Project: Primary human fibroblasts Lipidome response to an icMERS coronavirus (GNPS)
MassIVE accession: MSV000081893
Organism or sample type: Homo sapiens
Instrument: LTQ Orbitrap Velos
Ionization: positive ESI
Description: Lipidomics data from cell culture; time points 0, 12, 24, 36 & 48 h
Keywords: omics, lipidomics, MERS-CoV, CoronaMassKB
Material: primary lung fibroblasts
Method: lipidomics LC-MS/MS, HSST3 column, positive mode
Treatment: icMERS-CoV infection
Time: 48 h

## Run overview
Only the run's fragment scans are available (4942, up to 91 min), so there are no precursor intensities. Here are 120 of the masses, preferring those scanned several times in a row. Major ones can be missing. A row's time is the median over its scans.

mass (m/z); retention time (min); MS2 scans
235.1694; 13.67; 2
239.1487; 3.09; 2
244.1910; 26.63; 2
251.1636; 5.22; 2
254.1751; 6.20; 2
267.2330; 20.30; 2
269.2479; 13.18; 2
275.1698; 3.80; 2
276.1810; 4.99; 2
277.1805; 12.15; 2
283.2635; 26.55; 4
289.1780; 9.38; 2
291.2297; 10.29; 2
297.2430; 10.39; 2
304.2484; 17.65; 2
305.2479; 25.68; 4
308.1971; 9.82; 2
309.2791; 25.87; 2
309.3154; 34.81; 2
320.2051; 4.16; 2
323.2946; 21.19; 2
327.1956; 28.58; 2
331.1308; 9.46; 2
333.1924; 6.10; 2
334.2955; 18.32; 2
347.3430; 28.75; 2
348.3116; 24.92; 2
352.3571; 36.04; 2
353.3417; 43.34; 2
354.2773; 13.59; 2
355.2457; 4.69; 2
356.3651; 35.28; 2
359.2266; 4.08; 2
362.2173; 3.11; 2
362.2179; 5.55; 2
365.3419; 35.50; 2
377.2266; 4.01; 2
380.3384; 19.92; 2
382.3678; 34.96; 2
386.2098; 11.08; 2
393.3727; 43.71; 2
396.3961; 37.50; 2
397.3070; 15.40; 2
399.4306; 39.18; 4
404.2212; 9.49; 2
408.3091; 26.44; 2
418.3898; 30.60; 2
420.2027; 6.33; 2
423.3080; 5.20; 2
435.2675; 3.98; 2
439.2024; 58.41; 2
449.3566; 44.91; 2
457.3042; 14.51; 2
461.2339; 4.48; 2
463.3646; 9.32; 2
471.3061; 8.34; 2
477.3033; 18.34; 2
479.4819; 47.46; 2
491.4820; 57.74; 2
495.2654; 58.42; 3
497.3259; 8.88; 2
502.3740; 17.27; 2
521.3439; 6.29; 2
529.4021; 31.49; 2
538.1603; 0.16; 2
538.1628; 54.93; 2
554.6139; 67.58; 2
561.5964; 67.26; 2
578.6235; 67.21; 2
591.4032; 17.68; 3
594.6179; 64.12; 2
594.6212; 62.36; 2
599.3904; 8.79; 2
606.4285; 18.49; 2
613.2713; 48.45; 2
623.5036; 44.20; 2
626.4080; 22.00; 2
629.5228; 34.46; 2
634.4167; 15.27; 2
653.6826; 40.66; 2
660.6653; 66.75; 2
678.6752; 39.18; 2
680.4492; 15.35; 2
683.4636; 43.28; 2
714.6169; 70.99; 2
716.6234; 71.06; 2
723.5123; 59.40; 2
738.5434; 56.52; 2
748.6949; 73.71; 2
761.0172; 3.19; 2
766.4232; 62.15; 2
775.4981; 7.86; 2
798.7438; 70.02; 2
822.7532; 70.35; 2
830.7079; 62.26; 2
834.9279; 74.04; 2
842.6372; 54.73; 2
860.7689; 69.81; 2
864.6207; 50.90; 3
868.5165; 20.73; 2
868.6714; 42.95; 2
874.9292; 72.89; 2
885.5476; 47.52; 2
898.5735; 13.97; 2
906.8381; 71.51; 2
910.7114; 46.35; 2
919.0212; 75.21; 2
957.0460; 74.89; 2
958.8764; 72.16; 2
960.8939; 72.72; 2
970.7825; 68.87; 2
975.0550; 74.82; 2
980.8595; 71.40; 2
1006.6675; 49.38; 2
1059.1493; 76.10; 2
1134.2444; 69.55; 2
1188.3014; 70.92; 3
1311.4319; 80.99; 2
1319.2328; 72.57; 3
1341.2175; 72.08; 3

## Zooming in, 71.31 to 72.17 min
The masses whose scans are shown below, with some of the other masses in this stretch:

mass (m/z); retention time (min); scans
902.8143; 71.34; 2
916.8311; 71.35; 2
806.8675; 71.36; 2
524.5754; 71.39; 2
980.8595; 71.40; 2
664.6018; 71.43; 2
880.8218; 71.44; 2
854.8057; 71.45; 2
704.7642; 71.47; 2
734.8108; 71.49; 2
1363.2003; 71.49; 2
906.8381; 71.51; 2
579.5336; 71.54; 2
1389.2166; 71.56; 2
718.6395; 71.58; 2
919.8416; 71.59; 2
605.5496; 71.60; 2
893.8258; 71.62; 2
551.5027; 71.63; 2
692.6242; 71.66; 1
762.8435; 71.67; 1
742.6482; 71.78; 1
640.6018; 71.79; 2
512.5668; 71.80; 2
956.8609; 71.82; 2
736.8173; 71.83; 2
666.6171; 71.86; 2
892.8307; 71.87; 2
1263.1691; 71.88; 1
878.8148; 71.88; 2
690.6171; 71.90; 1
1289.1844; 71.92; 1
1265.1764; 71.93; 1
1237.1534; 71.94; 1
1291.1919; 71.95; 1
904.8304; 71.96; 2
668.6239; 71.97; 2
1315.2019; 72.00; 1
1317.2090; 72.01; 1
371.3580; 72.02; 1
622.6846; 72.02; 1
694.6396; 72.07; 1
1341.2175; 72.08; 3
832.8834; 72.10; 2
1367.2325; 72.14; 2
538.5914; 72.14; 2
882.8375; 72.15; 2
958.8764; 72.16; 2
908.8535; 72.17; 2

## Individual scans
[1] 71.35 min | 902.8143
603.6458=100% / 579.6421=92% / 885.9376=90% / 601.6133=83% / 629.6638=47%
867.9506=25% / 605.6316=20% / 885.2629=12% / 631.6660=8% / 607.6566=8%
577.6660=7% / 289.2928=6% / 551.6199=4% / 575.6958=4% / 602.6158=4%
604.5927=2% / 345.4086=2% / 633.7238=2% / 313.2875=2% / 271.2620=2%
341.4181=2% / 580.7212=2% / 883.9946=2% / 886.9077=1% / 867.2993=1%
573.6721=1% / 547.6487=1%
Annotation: Best ion formula, uncertain: C57H108NO6+. Likely class: Glycerolipids.
Peak assignments:
577.6660: C41H85+
579.6421: C40H83O+
603.6458: C42H83O+

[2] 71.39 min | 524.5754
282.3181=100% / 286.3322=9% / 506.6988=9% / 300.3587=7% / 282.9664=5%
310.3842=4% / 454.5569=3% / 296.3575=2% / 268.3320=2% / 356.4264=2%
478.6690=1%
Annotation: Best ion formula, uncertain: C35H74NO+.

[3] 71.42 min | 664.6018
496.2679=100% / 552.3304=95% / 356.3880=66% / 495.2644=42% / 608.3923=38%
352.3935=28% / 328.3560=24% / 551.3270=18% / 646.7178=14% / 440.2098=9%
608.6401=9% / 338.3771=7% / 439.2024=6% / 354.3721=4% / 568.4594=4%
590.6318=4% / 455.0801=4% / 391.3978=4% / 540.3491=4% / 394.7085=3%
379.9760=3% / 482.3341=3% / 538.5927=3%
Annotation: Best ion formula, uncertain: C45H78NO2+. This scan alone may not settle the call.

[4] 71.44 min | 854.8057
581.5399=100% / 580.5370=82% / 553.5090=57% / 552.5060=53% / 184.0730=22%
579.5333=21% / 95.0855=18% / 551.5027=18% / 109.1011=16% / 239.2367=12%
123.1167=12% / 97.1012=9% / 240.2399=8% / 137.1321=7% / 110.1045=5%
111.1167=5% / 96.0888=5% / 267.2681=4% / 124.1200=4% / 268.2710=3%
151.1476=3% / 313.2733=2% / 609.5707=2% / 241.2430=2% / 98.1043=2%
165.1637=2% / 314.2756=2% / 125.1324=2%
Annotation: Fragments with one fitting formula: 137.1321 C10H17+, 123.1167 C9H15+, 111.1167 C8H15+, 109.1011 C8H13+, 97.1012 C7H13+, 95.0855 C7H11+. No formula scored well. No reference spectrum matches.

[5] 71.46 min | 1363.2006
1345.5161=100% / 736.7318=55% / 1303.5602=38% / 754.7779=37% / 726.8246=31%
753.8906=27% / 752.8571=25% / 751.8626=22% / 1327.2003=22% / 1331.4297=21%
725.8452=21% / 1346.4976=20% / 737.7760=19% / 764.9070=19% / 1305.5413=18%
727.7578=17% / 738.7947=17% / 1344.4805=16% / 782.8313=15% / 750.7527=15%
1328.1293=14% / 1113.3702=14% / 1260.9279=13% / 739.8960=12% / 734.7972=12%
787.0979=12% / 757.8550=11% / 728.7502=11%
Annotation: Best ion formula, uncertain: C94H156NO4+. Another ion of the same compound would help confirm this. Some main peaks are unassigned, so the spectrum may be mixed.

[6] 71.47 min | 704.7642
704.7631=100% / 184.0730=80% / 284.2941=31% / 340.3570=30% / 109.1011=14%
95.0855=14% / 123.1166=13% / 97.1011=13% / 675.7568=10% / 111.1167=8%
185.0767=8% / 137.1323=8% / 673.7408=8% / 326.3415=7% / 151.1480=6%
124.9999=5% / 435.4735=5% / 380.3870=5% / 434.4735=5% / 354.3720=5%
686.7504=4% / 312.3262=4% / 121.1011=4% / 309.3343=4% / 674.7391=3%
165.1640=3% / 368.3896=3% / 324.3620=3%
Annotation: Fragments with one fitting formula: 151.1480 C11H19+, 137.1323 C10H17+, 123.1166 C9H15+, 111.1167 C8H15+, 109.1011 C8H13+, 97.1011 C7H13+, 95.0855 C7H11+. No formula scored well. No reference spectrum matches.

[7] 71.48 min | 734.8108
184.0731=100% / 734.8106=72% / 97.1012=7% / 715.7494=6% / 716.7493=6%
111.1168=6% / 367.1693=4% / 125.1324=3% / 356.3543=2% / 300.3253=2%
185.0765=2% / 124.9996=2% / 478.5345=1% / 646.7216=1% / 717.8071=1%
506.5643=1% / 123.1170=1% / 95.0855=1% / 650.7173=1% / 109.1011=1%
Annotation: Fragments with one fitting formula: 111.1168 C8H15+, 97.1012 C7H13+. No formula scored well. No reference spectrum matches.

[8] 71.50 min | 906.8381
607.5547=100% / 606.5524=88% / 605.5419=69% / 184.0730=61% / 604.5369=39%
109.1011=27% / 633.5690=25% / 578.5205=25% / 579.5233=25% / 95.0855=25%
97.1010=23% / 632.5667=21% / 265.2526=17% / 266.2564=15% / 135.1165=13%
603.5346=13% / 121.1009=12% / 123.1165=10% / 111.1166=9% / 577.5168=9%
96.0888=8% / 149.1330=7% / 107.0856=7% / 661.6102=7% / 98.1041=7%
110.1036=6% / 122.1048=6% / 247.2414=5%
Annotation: Fragments with one fitting formula: 149.1330 C11H17+, 135.1165 C10H15+, 123.1165 C9H15+, 121.1009 C9H13+, 111.1166 C8H15+, 109.1011 C8H13+, 107.0856 C8H11+, 97.1010 C7H13+, 95.0855 C7H11+. No formula scored well. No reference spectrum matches.

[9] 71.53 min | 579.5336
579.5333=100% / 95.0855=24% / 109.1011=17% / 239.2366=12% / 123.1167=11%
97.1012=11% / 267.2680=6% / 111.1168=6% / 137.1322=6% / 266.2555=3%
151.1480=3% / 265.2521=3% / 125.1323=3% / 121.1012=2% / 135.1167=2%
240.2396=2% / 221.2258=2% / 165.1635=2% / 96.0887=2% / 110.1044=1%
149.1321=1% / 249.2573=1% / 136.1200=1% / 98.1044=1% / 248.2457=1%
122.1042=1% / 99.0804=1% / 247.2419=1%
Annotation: Best ion formula, uncertain: C37H71O4+.
Peak assignments:
95.0855: C7H11+
97.1012: C7H13+
109.1011: C8H13+
111.1168: C8H15+
121.1012: C9H13+
123.1167: C9H15+
125.1323: C9H17+
135.1167: C10H15+
137.1322: C10H17+
149.1321: C11H17+
151.1480: C11H19+
165.1635: C12H21+
221.2258: C16H29+
239.2366: C16H31O+
249.2573: C18H33+
265.2521: C18H33O+
267.2680: C18H35O+
579.5333: C37H71O4+ (precursor)

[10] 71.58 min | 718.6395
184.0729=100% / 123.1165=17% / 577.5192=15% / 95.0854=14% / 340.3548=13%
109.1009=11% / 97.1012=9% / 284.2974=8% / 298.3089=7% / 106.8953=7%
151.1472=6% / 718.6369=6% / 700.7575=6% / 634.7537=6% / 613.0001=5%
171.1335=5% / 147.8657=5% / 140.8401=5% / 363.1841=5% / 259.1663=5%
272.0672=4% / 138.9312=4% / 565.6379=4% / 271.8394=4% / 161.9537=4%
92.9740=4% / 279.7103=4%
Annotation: Fragments with one fitting formula: 123.1165 C9H15+, 109.1009 C8H13+, 97.1012 C7H13+, 95.0854 C7H11+. No formula scored well. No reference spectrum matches.

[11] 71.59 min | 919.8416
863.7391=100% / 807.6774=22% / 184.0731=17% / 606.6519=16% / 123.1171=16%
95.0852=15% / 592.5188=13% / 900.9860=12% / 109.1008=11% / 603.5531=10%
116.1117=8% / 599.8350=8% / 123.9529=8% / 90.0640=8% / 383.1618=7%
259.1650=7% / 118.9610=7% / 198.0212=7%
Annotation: Best ion formula, uncertain: C57H111N2O6+. Another ion of the same compound would help confirm this.

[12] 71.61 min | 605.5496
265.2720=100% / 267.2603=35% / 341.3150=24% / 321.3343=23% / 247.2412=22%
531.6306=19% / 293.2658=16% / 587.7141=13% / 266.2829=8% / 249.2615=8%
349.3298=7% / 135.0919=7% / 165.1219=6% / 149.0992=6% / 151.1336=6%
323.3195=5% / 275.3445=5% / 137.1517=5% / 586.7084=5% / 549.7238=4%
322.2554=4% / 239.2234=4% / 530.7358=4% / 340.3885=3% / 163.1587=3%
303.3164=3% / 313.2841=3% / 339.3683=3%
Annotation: Best ion formula, uncertain: C39H73O4+.

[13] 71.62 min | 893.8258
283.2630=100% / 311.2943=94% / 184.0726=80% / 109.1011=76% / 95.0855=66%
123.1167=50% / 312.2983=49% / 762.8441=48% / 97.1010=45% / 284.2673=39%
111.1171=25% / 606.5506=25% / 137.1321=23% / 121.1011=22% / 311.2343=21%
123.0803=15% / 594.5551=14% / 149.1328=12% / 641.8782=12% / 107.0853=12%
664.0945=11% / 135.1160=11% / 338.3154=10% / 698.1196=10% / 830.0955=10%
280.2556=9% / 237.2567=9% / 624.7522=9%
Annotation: Fragments with one fitting formula: 149.1328 C11H17+, 137.1321 C10H17+, 123.1167 C9H15+, 121.1011 C9H13+, 111.1171 C8H15+, 109.1011 C8H13+, 107.0853 C8H11+, 97.1010 C7H13+, 95.0855 C7H11+. No formula scored well. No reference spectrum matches.

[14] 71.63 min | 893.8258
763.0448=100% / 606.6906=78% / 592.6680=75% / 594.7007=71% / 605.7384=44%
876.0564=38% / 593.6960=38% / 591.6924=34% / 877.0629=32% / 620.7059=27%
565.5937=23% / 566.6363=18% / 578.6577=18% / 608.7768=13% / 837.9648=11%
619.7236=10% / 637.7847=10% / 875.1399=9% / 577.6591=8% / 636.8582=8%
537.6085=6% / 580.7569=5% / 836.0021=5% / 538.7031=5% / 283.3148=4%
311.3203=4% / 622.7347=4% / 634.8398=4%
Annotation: Best ion formula, uncertain: C55H109N2O6+. Another ion of the same compound would help confirm this.

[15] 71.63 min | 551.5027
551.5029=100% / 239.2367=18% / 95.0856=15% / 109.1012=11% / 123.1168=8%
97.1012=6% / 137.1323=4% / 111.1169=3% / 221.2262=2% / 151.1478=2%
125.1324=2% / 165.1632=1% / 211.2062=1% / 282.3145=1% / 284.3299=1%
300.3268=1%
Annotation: The ion is C35H67O4+. Likely class: Glycerolipids.
Peak assignments:
95.0856: C7H11+
97.1012: C7H13+
109.1012: C8H13+
111.1169: C8H15+
123.1168: C9H15+
125.1324: C9H17+
137.1323: C10H17+
151.1478: C11H19+
165.1632: C12H21+
211.2062: C14H27O+
221.2262: C16H29+
239.2367: C16H31O+
551.5029: C35H67O4+ (precursor)

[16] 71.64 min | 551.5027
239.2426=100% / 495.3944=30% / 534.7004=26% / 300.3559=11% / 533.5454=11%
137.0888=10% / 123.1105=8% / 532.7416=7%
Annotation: Best ion formula, uncertain: C35H67O4+.

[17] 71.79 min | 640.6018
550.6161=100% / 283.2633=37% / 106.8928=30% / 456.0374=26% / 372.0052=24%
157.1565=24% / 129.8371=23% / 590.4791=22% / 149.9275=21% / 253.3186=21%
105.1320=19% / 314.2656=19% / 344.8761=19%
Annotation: Best ion formula, uncertain: C43H78NO2+. This scan alone may not settle the call.

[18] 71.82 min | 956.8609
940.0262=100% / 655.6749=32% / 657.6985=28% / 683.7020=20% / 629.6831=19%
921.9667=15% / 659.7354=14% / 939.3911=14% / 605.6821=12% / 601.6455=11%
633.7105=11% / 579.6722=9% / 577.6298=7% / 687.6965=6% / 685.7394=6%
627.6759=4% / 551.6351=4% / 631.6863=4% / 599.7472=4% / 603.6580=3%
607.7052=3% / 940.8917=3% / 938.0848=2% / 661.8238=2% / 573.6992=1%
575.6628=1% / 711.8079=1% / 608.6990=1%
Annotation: Best ion formula, uncertain: C61H114NO6+.

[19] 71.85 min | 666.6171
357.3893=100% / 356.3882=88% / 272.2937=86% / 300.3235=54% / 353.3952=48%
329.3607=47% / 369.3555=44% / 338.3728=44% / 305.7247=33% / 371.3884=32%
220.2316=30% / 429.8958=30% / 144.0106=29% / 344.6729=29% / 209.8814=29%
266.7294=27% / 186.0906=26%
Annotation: Best ion formula, uncertain: C45H80NO2+.

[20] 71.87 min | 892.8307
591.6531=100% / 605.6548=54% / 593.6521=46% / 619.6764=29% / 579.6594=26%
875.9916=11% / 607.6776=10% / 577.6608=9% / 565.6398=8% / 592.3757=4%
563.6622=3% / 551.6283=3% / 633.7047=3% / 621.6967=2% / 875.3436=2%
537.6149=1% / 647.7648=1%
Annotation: The ion is C56H110NO6+. This scan alone may not settle the call.

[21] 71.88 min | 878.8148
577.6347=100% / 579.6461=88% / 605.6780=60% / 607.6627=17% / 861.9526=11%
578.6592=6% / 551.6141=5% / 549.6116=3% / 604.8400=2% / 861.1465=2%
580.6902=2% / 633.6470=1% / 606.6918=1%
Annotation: Best ion formula, uncertain: C55H108NO6+. This scan alone may not settle the call.

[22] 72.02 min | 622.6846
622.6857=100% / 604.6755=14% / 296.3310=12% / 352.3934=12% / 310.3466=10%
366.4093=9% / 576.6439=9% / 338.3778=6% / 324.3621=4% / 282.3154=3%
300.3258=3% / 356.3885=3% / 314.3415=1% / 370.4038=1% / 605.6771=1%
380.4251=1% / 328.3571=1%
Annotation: Ion C42H88NO+, likely [M+H]+ of C42H87NO; structure open.
Peak assignments:
282.3154: C19H40N+
296.3310: C20H42N+
300.3258: C19H42NO+
310.3466: C21H44N+
314.3415: C20H44NO+
324.3621: C22H46N+
338.3778: C23H48N+
352.3934: C24H50N+
356.3885: C23H50NO+
366.4093: C25H52N+
370.4038: C24H52NO+
380.4251: C26H54N+
576.6439: C40H82N+ (loss of C2H6O)
604.6755: C42H86N+ (loss of H2O)
622.6857: C42H88NO+ (precursor)

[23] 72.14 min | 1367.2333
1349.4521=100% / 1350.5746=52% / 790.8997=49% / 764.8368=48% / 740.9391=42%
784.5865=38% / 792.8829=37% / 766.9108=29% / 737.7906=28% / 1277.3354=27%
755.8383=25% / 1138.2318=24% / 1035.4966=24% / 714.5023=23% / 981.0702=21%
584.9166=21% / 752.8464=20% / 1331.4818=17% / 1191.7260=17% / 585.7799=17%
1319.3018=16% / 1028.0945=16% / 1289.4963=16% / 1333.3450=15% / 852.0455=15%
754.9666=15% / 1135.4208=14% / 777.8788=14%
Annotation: Best ion formula, uncertain: C94H160NO4+. Another ion of the same compound would help confirm this. Some main peaks are unassigned, so the spectrum may be mixed.

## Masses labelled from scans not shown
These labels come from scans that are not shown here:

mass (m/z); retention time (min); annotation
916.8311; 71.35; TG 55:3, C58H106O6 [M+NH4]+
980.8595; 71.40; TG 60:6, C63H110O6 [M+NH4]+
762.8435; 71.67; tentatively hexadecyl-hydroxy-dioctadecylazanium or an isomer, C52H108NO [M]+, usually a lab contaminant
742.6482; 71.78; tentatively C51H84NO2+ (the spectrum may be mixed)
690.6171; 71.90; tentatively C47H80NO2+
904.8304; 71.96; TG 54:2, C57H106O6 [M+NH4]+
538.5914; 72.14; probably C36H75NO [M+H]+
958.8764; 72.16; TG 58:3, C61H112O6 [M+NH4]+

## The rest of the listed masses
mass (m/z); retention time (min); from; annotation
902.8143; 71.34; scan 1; tentatively C57H108NO6+
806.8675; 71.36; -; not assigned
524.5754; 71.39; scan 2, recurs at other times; tentatively C35H74NO+ (perhaps background, or a peak's tail)
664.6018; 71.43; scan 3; tentatively C45H78NO2+
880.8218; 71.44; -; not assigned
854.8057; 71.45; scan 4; not assigned
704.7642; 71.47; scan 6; not assigned
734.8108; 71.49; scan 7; not assigned
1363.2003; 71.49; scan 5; tentatively C94H156NO4+ (the spectrum may be mixed)
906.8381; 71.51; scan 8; not assigned
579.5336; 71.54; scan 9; tentatively C37H71O4+
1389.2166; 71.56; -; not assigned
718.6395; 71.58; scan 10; not assigned
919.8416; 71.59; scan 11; tentatively C57H111N2O6+
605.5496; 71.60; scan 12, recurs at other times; tentatively C39H73O4+ (perhaps background, or a peak's tail)
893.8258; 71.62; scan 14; tentatively C55H109N2O6+
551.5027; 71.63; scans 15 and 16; C35H67O4+
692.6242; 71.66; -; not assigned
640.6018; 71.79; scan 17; tentatively C43H78NO2+
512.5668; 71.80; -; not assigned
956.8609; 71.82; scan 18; tentatively C61H114NO6+
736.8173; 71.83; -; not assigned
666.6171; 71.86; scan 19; tentatively C45H80NO2+
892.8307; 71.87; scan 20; probably C56H110NO6+
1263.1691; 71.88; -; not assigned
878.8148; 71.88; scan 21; tentatively C55H108NO6+
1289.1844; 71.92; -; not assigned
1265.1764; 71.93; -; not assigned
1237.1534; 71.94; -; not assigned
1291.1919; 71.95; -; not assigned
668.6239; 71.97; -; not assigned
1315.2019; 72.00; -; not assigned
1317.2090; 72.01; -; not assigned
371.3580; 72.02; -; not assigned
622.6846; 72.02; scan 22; probably C42H87NO [M+H]+
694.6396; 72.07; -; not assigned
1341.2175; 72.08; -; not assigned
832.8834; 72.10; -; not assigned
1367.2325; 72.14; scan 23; tentatively C94H160NO4+ (the spectrum may be mixed)
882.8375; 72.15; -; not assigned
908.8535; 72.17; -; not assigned